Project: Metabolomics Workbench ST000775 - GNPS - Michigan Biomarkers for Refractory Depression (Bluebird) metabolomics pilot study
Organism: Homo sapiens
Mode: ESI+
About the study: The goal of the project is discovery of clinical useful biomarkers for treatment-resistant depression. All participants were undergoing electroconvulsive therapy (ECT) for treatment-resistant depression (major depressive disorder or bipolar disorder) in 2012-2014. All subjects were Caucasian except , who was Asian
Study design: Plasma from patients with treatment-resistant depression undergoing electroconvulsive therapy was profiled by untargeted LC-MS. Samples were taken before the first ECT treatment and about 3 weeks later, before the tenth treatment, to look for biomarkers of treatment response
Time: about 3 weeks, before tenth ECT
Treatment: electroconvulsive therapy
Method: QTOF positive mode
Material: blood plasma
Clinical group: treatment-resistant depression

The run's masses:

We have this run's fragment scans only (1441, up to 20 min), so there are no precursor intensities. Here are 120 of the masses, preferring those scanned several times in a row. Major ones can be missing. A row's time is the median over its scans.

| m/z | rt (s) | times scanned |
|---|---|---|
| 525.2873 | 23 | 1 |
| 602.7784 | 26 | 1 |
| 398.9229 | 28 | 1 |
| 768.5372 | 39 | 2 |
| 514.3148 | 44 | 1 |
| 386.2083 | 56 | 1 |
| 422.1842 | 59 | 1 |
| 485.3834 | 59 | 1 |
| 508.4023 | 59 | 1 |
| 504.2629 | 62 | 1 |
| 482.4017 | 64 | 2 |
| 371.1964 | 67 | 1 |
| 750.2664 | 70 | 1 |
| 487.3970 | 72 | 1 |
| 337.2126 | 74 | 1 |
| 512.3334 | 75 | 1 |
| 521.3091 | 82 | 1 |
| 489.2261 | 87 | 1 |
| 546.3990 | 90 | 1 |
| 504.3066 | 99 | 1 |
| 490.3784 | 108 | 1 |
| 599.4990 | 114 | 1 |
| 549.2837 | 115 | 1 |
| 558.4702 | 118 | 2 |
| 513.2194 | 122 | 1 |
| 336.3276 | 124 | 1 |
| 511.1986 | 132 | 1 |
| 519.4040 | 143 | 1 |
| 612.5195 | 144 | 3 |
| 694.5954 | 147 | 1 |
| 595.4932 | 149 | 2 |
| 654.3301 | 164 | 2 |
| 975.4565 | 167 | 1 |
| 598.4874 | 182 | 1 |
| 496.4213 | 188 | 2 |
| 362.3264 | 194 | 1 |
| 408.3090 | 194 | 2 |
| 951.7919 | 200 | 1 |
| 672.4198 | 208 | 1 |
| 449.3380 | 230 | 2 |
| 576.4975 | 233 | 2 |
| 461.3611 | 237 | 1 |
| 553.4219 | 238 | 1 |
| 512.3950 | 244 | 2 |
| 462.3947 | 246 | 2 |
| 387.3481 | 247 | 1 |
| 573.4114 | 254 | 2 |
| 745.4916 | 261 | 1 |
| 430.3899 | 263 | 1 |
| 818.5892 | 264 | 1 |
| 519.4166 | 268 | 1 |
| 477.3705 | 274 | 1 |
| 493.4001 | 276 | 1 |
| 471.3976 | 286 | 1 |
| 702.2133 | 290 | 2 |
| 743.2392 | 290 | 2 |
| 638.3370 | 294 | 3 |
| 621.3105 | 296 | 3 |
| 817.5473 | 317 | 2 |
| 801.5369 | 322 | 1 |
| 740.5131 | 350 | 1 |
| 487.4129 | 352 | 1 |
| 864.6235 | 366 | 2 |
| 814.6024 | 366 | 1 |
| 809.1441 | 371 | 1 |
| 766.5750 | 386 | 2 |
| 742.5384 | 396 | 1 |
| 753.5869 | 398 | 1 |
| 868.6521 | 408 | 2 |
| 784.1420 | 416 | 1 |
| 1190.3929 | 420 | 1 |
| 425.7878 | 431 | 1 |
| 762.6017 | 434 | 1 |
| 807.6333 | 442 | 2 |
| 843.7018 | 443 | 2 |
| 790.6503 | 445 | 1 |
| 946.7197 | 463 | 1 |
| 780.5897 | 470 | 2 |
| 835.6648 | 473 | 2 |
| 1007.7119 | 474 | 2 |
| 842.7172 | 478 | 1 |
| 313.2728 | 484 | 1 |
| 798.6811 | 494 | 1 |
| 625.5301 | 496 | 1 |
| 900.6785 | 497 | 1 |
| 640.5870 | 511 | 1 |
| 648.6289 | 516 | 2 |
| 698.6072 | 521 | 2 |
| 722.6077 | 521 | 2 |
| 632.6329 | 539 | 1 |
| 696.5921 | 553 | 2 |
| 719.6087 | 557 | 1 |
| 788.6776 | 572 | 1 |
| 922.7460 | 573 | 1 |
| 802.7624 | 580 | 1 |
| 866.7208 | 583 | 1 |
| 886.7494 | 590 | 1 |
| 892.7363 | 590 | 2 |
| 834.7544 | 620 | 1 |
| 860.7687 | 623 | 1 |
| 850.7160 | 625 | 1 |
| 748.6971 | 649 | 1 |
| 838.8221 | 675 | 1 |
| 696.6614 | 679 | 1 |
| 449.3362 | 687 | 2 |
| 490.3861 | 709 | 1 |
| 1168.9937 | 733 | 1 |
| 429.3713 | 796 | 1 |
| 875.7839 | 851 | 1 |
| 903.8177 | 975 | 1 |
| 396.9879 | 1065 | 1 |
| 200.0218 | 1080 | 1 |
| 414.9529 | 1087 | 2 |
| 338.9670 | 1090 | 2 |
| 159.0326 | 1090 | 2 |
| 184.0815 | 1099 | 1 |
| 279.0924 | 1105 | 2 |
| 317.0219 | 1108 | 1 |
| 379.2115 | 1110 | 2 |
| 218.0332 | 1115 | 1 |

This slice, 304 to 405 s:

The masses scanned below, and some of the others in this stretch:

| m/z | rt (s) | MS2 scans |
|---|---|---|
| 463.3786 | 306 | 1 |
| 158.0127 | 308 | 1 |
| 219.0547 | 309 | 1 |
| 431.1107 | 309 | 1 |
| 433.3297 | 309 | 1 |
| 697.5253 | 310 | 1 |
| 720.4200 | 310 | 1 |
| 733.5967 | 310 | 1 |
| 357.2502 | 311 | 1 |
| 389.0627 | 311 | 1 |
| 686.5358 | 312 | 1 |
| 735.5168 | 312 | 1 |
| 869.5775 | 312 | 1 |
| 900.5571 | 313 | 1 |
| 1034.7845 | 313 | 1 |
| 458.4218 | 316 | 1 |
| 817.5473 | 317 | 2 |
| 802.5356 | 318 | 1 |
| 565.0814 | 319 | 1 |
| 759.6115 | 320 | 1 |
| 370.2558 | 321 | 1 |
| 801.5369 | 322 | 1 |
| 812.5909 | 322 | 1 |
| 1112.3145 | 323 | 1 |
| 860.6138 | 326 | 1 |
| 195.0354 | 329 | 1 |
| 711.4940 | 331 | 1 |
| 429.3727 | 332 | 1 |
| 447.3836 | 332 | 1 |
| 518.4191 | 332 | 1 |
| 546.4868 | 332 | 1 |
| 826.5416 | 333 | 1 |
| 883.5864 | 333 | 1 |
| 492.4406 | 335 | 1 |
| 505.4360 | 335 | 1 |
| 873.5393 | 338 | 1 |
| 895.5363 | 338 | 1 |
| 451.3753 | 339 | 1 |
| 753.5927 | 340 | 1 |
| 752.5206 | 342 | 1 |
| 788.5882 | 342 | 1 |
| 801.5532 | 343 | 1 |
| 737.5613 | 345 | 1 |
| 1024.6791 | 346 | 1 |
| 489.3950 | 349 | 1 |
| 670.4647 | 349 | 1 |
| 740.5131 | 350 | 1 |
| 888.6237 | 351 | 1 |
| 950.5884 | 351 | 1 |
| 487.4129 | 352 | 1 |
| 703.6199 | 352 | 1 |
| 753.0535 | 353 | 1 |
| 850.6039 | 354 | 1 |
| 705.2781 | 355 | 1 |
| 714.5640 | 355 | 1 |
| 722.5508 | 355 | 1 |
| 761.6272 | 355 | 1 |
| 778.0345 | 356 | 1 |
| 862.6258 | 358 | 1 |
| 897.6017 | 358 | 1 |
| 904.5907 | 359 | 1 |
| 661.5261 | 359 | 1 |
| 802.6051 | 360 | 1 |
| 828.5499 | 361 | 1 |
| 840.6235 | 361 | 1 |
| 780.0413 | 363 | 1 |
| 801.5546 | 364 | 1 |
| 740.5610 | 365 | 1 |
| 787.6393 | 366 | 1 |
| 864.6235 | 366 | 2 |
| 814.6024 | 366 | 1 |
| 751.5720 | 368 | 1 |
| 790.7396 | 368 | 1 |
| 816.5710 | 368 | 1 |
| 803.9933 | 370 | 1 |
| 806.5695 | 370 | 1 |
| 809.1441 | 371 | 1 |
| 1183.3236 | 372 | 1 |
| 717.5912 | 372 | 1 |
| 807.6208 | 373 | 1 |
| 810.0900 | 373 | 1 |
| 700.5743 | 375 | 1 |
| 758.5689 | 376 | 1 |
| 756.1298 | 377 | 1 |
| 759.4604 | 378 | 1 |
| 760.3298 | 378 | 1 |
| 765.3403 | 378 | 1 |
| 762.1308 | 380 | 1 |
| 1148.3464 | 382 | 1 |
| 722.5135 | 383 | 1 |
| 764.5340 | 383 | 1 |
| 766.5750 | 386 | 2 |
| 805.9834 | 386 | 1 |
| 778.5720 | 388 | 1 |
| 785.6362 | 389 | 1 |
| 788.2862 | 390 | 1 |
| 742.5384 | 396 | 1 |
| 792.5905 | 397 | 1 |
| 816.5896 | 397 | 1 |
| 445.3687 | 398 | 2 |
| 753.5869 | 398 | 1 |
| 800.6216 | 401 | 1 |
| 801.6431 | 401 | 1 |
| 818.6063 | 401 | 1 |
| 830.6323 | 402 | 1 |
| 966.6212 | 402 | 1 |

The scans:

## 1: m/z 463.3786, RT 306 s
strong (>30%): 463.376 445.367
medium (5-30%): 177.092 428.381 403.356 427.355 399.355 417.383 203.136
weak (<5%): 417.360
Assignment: C29H51O4+; most likely C29H50O4 as [M+H]+. No structure assigned. A better scan would help confirm this.
Ranked candidates for C29H50O4 [M+H]+: 0.11 CC1=C(C)C(=O)C2(CCC(C)(O)CCCC(C)CCCC(C)CCCC(C)C)OC2(C)C1=O; 0.10 Alpha-Tocospiro A, CC(=O)C1(O)C(C)=C(C)C(=O)C12CCC(C)(CCCC(C)CCCC(C)CCCC(C)C)O2; 0.10 CC1=C(CCC(C)(O)CCCC(C)CCCC(C)CCCC(C)C)C(=O)C2(C)OC2(C)C1=O; 0.05 CC(=O)C12OC(C)(CCCC(C)CCCC(C)CCCC(C)C)CCC1(O)C(=O)C(C)=C2C; 0.03 CC1=C2CCC(C)(CCCC(C)CCCC(C)CCCC(C)C)OC23OC3(C)C(C)(O)C1=O; 0.61 something else
Peak formulas, by exact mass: m/z 177.092 C11H13O2+; m/z 403.356 C27H47O2+ loss of C2H4O2; m/z 445.367 C29H49O3+ loss of H2O; m/z 463.376 C29H51O4+ precursor

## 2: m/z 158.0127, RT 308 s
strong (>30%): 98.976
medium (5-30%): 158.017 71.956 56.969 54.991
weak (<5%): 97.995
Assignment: Reads as inorganic or metal-containing ion.

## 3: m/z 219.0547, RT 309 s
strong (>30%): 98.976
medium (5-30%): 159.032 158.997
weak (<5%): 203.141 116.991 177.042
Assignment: Reads as metal adduct ion.

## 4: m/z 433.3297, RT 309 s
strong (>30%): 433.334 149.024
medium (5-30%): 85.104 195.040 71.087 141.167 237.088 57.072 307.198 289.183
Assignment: Composition C27H45O4+; not identified further. A better scan would help confirm this.

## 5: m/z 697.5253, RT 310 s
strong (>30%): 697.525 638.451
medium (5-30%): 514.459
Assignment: Lipid SM 32:1;O2 (C37H75N2O6P, [M+Na]+); chains and positions are not fixed.
Peak formulas, by exact mass: m/z 514.459 C32H61NNaO2+; m/z 638.451 C34H66NNaO6P+ loss of C3H9N; m/z 697.525 C37H75N2NaO6P+ precursor

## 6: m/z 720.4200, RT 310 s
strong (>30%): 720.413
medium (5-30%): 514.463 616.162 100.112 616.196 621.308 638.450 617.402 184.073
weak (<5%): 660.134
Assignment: Low-mass fragments fit 100.112 C6H14N+.

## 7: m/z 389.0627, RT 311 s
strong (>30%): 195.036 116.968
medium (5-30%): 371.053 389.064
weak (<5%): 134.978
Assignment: The ion at 195.036 would be the monomer if this is a proton-bound dimer. Mass differences fit H2O to 371.053.

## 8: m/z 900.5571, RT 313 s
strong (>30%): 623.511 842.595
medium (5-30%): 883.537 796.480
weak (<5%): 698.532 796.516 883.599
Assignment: C47H83NO13P+; most likely C47H79O13P as [M+NH4]+. No structure assigned.
Peak formulas, by exact mass: m/z 623.511 C34H71O9+; m/z 796.480 C42H71NO11P+; m/z 883.537 C47H80O13P+ loss of NH3

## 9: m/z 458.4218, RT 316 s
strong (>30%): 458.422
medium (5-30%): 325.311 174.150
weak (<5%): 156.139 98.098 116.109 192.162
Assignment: C27H56NO4+; most likely C27H55NO4 as [M+H]+. No structure assigned.
Ranked candidates for C27H55NO4 [M+H]+: 0.10 CCCCCCCCCCCCCCCCCC(=O)OC(C)CN(CC(C)O)CC(C)O (in silico); 0.90 something else
Peak formulas, by exact mass: m/z 156.139 C9H18NO+; m/z 174.150 C9H20NO2+; m/z 325.311 C21H41O2+; m/z 458.422 C27H56NO4+ precursor

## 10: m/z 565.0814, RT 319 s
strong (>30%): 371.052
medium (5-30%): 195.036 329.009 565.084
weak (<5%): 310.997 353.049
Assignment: Tentative formulas, best first: C16H27N2O16P2+, score 0.13.

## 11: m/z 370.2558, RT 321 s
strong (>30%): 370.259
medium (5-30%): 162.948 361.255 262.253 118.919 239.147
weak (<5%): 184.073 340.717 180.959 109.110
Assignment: Not annotated.

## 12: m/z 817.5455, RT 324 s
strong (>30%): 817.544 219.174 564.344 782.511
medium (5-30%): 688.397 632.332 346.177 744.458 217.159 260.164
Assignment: C48H73N4O7+; most likely C48H69N3O7 as [M+NH4]+. No structure assigned.
Ranked candidates for C48H69N3O7 [M+NH4]+: 0.12 CC(C)(C)c1cc(Cn2c(=O)n(Cc3cc(C(C)(C)C)c(O)c(C(C)(C)C)c3)c(=O)n(C(O)c3cc(C(C)(C)C)c(O)c(C(C)(C)C)c3)c2=O)cc(C(C)(C)C)c1O (in silico); 0.04 CC(C)(C)c1cc(Cn2c(=O)n(Cc3cc(C(C)(C)C)c(O)c(C(C)(C)C)c3)c(=O)n(Cc3cc(C(C)(C)C)c(O)c(C(C)(C)CO)c3)c2=O)cc(C(C)(C)C)c1O (in silico); 0.84 something else
Peak formulas, by exact mass: m/z 217.159 C15H21O+; m/z 219.174 C15H23O+; m/z 260.164 C16H22NO2+; m/z 346.177 C18H24N3O4+; m/z 564.344 C33H46N3O5+; m/z 632.332 C36H46N3O7+; m/z 688.397 C40H54N3O7+; m/z 744.458 C44H62N3O7+ loss of C4H11N; m/z 782.511 C48H68N3O6+ loss of H2O + NH3; m/z 817.544 C48H73N4O7+ precursor

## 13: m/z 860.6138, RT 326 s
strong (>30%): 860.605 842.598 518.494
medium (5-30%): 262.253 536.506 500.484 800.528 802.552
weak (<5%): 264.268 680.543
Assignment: [M+H]+ of C46H85NO13. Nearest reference: Hex2Cer 18:2;O2/16:0; the fit is partial.
Peak formulas, by exact mass: m/z 262.253 C18H32N+; m/z 264.268 C18H34N+; m/z 500.484 C34H62NO+; m/z 518.494 C34H64NO2+; m/z 842.598 C46H84NO12+ loss of H2O; m/z 860.605 C46H86NO13+ precursor

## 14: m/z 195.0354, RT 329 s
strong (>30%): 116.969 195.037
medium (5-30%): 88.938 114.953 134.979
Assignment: Reads as inorganic or metal-containing ion.

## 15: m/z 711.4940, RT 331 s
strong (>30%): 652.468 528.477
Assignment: Best ion formula, uncertain: C42H67N2O7+. Another ion of the same compound would help confirm this.
Peak formulas, by exact mass: m/z 652.468 C41H64O6+•

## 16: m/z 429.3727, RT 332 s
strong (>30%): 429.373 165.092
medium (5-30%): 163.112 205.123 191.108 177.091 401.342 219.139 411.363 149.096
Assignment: Composition C29H49O2+; not identified further.
Peak formulas, by exact mass: m/z 149.096 C10H13O+; m/z 163.112 C11H15O+; m/z 165.092 C10H13O2+; m/z 177.091 C11H13O2+; m/z 191.108 C12H15O2+; m/z 205.123 C13H17O2+; m/z 219.139 C14H19O2+; m/z 401.342 C27H45O2+ loss of C2H4; m/z 411.363 C29H47O+ loss of H2O; m/z 429.373 C29H49O2+ precursor

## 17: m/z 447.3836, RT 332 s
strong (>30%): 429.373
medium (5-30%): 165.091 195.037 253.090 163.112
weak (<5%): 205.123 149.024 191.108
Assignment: [M+H]+ of C29H50O3; a weak lead is Tocopherylquinone, CC1=C(C)C(=O)C(CCC(C)(O)CCCC(C)CCCC(C)CCCC(C)C)=C(C)C1=O or something close to it. Class: Prenol lipids.
Peak formulas, by exact mass: m/z 163.112 C11H15O+; m/z 165.091 C10H13O2+; m/z 429.373 C29H49O2+ loss of H2O

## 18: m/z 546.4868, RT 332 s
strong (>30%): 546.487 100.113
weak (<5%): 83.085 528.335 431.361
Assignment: Tentative formulas, best first: C35H64NO3+, score 0.57. If right, neutral C35H63NO3, [M+H]+. If C35H64NO3+: fragments: 100.113 C6H14N+, 83.085 C6H11+.

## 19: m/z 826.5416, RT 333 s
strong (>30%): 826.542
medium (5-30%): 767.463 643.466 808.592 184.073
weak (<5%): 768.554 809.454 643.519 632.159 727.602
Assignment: C46H78NNaO8P+; most likely C46H78NO8P as [M+Na]+. No structure assigned. Class: Glycerophospholipids.
Peak formulas, by exact mass: m/z 767.463 C43H69NaO8P+ loss of C3H9N; m/z 826.542 C46H78NNaO8P+ precursor

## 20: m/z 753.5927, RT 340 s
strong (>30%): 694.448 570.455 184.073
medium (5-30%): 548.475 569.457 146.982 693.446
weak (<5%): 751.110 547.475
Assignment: Best ion formula, uncertain: C43H82N2O6P+.
Peak formulas, by exact mass: m/z 184.073 C5H15NO4P+

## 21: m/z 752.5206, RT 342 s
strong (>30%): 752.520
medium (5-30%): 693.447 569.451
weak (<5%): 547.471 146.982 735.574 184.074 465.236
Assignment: C40H76NNaO8P+; most likely C40H76NO8P as [M+Na]+. No structure assigned.
Peak formulas, by exact mass: m/z 146.982 C2H5NaO4P+; m/z 693.447 C37H67NaO8P+ loss of C3H9N; m/z 752.520 C40H76NNaO8P+ precursor

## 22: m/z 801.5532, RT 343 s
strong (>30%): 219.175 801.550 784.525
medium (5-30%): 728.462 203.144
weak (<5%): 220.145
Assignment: Tentatively Irganox 3114, CC(C)(C)c1cc(Cn2c(=O)n(Cc3cc(C(C)(C)C)c(O)c(C(C)(C)C)c3)c(=O)n(Cc3cc(C(C)(C)C)c(O)c(C(C)(C)C)c3)c2=O)cc(C(C)(C)C)c1O (C48H69N3O6, [M+NH4]+). Class: Benzene and substituted derivatives.
Ranked candidates for C48H69N3O6 [M+NH4]+: 0.66 Irganox 3114, CC(C)(C)c1cc(Cn2c(=O)n(Cc3cc(C(C)(C)C)c(O)c(C(C)(C)C)c3)c(=O)n(Cc3cc(C(C)(C)C)c(O)c(C(C)(C)C)c3)c2=O)cc(C(C)(C)C)c1O; 0.34 something else
Peak formulas, by exact mass: m/z 203.144 C14H19O+; m/z 219.175 C15H23O+; m/z 220.145 C12H18N3O+; m/z 728.462 C44H62N3O6+ loss of C4H11N; m/z 784.525 C48H70N3O6+ loss of NH3; m/z 801.550 C48H73N4O6+ precursor

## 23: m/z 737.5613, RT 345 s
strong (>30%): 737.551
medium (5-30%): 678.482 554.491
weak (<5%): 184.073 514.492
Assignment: C40H79N2NaO6P+; most likely C40H79N2O6P as [M+Na]+. No structure assigned.
Peak formulas, by exact mass: m/z 554.491 C35H65NNaO2+; m/z 678.482 C37H70NNaO6P+ loss of C3H9N; m/z 737.551 C40H79N2NaO6P+ precursor

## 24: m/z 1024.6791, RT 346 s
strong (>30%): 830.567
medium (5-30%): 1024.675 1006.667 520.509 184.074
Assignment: C52H98NO18+; most likely C52H97NO18 as [M+H]+. No structure assigned. A better scan would help confirm this.
Ranked candidates for C52H97NO18 [M+H]+: 0.10 CCCCCCCCCCCCCC=CC(O)C(COC1OC(CO)C(OC2OC(CO)C(OC3OC(CO)C(O)C(O)C3O)C(O)C2O)C(O)C1O)NC(=O)CCCCCCCCCCCCCCC; 0.07 CCCCCCCCCCCCCCCCCCCCCCCCCCCC=CC(O)C(COC1OC(CO)C(OC2OC(CO)C(OC3OC(CO)C(O)C(O)C3O)C(O)C2O)C(O)C1O)NC(C)=O; 0.04 iGb3Cer d18:0/16:1, CCCCCCC=CCCCCCCCC(=O)NC(COC1OC(CO)C(OC2OC(CO)C(O)C(OC3OC(CO)C(O)C(O)C3O)C2O)C(O)C1O)C(O)CCCCCCCCCCCCCCC; 0.03 CCCCCCCCCCCCCC=CC(O)C(COC1OC(COC2OC(COC3OC(CO)C(O)C(O)C3O)C(O)C(O)C2O)C(O)C(O)C1O)NC(=O)CCCCCCCCCCCCCCC; 0.76 something else
Peak formulas, by exact mass: m/z 830.567 C44H80NO13+; m/z 1006.667 C52H96NO17+ loss of H2O; m/z 1024.675 C52H98NO18+ precursor

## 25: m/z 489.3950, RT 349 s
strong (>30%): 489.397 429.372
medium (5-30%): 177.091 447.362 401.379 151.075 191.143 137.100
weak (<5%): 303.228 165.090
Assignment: Composition C31H53O4+; not identified further.
Peak formulas, by exact mass: m/z 151.075 C9H11O2+; m/z 177.091 C11H13O2+; m/z 191.143 C13H19O+; m/z 401.379 C28H49O+ loss of C3H4O3; m/z 429.372 C29H49O2+ loss of C2H4O2; m/z 489.397 C31H53O4+ precursor

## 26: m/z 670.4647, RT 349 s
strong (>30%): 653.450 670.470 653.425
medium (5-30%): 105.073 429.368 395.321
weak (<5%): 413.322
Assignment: Best ion formula, uncertain: C40H64NO7+. A better scan would help confirm this.

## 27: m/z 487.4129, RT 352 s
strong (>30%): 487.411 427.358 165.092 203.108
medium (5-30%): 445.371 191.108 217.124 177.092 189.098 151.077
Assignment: Tentative formulas, best first: C32H55O3+, score 0.82. If right, neutral C32H54O3, [M+H]+. If C32H55O3+: fragment formulas: 445.371 C29H49O3+, 427.358 C29H47O2+, 217.124 C14H17O2+, 203.108 C13H15O2+, 191.108 C12H15O2+, 177.092 C11H13O2+, 165.092 C10H13O2+.

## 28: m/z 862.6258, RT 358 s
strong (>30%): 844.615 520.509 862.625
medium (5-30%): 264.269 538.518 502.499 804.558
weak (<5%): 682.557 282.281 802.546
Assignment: [M+H]+ of Hex2Cer 18:1;O2/16:0, C46H87NO13; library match, given at the level the spectrum supports.
Peak formulas, by exact mass: m/z 264.269 C18H34N+; m/z 282.281 C18H36NO+; m/z 520.509 C34H66NO2+; m/z 538.518 C34H68NO3+; m/z 844.615 C46H86NO12+ loss of H2O; m/z 862.625 C46H88NO13+ precursor

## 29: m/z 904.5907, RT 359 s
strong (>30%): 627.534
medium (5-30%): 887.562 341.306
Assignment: C47H87NO13P+; most likely C47H83O13P as [M+NH4]+. No structure assigned.
Peak formulas, by exact mass: m/z 341.306 C21H41O3+; m/z 627.534 C41H71O4+; m/z 887.562 C47H84O13P+ loss of NH3

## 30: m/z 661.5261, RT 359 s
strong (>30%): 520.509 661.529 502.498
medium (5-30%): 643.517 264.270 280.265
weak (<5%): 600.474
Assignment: Probably PE-Cer 34:1;O2, C36H73N2O6P, as [M+H]+.
Peak formulas, by exact mass: m/z 264.270 C18H34N+; m/z 280.265 C18H34NO+; m/z 502.498 C34H64NO+; m/z 520.509 C34H66NO2+; m/z 600.474 C34H67NO5P+ loss of C2H7NO; m/z 643.517 C36H72N2O5P+ loss of H2O; m/z 661.529 C36H74N2O6P+ precursor

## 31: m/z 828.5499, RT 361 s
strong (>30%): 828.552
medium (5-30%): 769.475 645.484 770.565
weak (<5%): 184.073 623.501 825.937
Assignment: C46H80NNaO8P+; most likely C46H80NO8P as [M+Na]+. No structure assigned. Class: Glycerophospholipids.
Peak formulas, by exact mass: m/z 769.475 C43H71NaO8P+ loss of C3H9N; m/z 828.552 C46H80NNaO8P+ precursor

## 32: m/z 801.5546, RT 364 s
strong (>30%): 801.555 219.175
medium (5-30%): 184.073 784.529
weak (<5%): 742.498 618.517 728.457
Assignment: Best ion formula, uncertain: C48H73N4O6+.
Peak formulas, by exact mass: m/z 219.175 C15H23O+; m/z 784.529 C48H70N3O6+ loss of NH3; m/z 801.555 C48H73N4O6+ precursor

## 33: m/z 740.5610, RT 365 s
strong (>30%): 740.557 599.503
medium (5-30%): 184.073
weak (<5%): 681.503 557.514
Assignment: Composition C42H79NO7P+; not identified further.
Peak formulas, by exact mass: m/z 184.073 C5H15NO4P+; m/z 599.503 C39H67O4+; m/z 740.557 C42H79NO7P+ precursor

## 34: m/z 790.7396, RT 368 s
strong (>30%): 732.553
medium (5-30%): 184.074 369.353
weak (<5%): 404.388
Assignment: Best ion formula, uncertain: C54H96NO2+. Some main peaks are unassigned, so the spectrum may be mixed.

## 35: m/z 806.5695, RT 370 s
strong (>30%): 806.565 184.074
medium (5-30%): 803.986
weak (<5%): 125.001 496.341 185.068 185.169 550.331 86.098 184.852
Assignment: phosphatidylcholine; PC 38:6; C46H80NO8P; [M+H]+.
Peak formulas, by exact mass: m/z 125.001 C2H6O4P+; m/z 184.074 C5H15NO4P+; m/z 550.331 C30H49NO6P+; m/z 806.565 C46H81NO8P+ precursor

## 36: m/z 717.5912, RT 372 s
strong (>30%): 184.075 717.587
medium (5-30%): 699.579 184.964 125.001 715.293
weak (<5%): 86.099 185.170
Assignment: Lipid: SM 35:1;O2 (C40H81N2O6P, [M+H]+).
Peak formulas, by exact mass: m/z 125.001 C2H6O4P+; m/z 184.075 C5H15NO4P+; m/z 699.579 C40H80N2O5P+ loss of H2O; m/z 717.587 C40H82N2O6P+ precursor

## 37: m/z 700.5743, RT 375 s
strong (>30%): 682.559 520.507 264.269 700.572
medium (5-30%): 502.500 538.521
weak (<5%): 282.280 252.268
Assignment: Level 3: HexCer 18:1;O2/16:0 | C40H77NO8 | [M+H]+. Double-bond positions are not determined.
Peak formulas, by exact mass: m/z 264.269 C18H34N+; m/z 282.280 C18H36NO+; m/z 502.500 C34H64NO+; m/z 520.507 C34H66NO2+; m/z 538.521 C34H68NO3+; m/z 700.572 C40H78NO8+ precursor

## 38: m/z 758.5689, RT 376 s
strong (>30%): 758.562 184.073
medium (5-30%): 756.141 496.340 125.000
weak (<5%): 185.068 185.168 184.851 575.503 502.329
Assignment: Level 3: PC 34:2 | C42H80NO8P | [M+H]+.
Peak formulas, by exact mass: m/z 125.000 C2H6O4P+; m/z 184.073 C5H15NO4P+; m/z 185.068 C8H11NO4+•; m/z 496.340 C24H51NO7P+; m/z 502.329 C26H49NO6P+; m/z 575.503 C37H67O4+; m/z 758.562 C42H81NO8P+ precursor

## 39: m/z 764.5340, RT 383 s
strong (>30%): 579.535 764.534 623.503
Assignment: Best ion formula, uncertain: C42H80KNO6P+. Another ion of the same compound would help confirm this.

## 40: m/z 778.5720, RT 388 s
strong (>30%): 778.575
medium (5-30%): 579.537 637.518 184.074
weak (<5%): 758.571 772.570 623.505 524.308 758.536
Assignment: Best ion formula, uncertain: C45H81NO7P+.
Peak formulas, by exact mass: m/z 184.074 C5H15NO4P+; m/z 579.537 C37H71O4+; m/z 778.575 C45H81NO7P+ precursor

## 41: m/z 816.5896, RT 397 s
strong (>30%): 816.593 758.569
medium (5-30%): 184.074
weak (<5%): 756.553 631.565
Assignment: Best ion formula, uncertain: C48H83NO7P+. A better scan would help confirm this.

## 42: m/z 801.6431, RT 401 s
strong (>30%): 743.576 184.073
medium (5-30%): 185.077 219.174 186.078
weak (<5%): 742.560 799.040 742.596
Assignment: C45H90N2O7P+; most likely C45H89N2O7P as [M+H]+. No structure assigned. A better scan would help confirm this.
Peak formulas, by exact mass: m/z 184.073 C5H15NO4P+; m/z 219.174 C15H23O+; m/z 743.576 C41H80N2O7P+ loss of C4H10

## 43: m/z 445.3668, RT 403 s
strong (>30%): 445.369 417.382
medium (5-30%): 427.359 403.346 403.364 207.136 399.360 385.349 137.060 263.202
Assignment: Best ion formula, uncertain: C29H49O3+. A better scan would help confirm this.

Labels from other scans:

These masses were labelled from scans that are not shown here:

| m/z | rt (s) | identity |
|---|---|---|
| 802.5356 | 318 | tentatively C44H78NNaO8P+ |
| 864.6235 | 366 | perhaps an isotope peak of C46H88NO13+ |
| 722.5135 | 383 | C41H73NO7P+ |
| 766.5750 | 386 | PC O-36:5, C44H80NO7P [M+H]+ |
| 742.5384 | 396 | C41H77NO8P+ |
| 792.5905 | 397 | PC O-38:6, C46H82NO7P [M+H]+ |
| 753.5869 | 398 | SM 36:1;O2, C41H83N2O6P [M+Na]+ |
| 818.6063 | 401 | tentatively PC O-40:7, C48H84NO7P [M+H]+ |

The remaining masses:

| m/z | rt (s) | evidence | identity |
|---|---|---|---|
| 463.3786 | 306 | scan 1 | probably C29H50O4 [M+H]+ |
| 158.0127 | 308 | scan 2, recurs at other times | probably an inorganic or metal-containing ion (perhaps background, or a peak's tail) |
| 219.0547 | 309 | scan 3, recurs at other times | probably a metal adduct ion (perhaps background, or a peak's tail) |
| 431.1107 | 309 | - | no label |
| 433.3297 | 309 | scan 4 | probably C27H45O4+ |
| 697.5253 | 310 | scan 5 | SM 32:1;O2, C37H75N2O6P [M+Na]+ |
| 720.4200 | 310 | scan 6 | no label |
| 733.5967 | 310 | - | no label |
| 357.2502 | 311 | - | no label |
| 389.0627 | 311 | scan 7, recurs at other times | no label (perhaps background, or a peak's tail) |
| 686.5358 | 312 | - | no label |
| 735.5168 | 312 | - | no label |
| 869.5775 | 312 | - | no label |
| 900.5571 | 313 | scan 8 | probably C47H79O13P [M+NH4]+ |
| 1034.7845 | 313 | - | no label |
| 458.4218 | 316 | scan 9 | probably C27H55NO4 [M+H]+ |
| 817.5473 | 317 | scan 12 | probably C48H69N3O7 [M+NH4]+ |
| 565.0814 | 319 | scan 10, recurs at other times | no label (perhaps background, or a peak's tail) |
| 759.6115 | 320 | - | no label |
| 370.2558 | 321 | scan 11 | no label |
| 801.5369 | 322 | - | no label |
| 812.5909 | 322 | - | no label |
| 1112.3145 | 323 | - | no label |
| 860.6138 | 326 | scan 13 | tentatively Hex2Cer 18:2;O2/16:0 or an isomer, C46H85NO13 [M+H]+ |
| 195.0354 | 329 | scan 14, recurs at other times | probably an inorganic or metal-containing ion (perhaps background, or a peak's tail) |
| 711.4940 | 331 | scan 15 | tentatively C42H67N2O7+ |
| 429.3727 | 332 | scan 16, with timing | probably [M+H-H2O]+ of the molecule that gives 447.3836 (tentatively Tocopherylquinone or an isomer) |
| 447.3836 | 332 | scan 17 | tentatively Tocopherylquinone or an isomer, C29H50O3 [M+H]+ |
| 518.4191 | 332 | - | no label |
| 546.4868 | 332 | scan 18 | no label |
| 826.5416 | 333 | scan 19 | probably C46H78NO8P [M+Na]+ |
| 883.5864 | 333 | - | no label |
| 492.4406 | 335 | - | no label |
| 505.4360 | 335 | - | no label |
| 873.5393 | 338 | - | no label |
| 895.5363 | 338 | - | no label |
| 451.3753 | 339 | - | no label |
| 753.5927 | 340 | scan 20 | tentatively C43H82N2O6P+ |
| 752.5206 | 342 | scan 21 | probably C40H76NO8P [M+Na]+ |
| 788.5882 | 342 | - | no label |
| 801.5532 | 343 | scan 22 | tentatively Irganox 3114, C48H69N3O6 [M+NH4]+, usually a lab contaminant |
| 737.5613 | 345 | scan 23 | probably C40H79N2O6P [M+Na]+ |
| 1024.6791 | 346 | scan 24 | probably C52H97NO18 [M+H]+ |
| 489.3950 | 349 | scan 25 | C31H53O4+ |
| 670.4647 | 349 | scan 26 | tentatively C40H64NO7+ |
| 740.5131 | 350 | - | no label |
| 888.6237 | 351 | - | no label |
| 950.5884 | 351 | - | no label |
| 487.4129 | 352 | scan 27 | no label |
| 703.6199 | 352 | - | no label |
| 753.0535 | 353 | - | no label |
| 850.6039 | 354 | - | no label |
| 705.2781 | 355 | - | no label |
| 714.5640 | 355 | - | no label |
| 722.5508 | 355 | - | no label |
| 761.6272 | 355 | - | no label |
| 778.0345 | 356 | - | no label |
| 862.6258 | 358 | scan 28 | putatively Hex2Cer 18:1;O2/16:0, C46H87NO13 [M+H]+ |
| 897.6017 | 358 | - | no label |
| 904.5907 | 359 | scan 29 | probably C47H83O13P [M+NH4]+ |
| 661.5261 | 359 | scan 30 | likely PE-Cer 34:1;O2, C36H73N2O6P [M+H]+ |
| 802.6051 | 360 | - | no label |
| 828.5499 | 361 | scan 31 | probably C46H80NO8P [M+Na]+ |
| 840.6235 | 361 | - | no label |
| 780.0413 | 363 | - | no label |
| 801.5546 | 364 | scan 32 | tentatively C48H73N4O6+ |
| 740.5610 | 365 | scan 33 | C42H79NO7P+ |
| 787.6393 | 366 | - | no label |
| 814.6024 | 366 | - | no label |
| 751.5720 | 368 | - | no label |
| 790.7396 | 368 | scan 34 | tentatively C54H96NO2+ (the spectrum may be mixed) |
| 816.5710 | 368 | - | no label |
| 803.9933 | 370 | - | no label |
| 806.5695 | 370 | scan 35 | PC 38:6, C46H80NO8P [M+H]+ |
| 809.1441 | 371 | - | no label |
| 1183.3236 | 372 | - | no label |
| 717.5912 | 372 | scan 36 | SM 35:1;O2, C40H81N2O6P [M+H]+ |
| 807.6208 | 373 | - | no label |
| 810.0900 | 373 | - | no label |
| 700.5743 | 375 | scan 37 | HexCer 18:1;O2/16:0, C40H77NO8 [M+H]+ |
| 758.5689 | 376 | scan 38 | PC 34:2, C42H80NO8P [M+H]+ |
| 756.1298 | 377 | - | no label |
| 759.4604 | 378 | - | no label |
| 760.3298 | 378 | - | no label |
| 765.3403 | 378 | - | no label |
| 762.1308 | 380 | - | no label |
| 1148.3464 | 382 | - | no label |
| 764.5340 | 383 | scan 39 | tentatively C42H80KNO6P+ |
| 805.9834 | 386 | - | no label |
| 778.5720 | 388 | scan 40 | tentatively C45H81NO7P+ |
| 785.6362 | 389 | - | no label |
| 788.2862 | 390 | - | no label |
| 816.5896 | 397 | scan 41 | tentatively C48H83NO7P+ |
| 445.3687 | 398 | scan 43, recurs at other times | tentatively C29H49O3+ (perhaps background, or a peak's tail) |
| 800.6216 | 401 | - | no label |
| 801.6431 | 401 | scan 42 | probably C45H89N2O7P [M+H]+ |
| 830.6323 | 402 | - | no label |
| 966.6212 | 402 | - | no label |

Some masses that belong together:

- At 332 s, 2 masses probably come from one molecule, tentatively Tocopherylquinone or an isomer (C29H50O3): 447.3836 [M+H]+ and 429.3727 [M+H-H2O]+.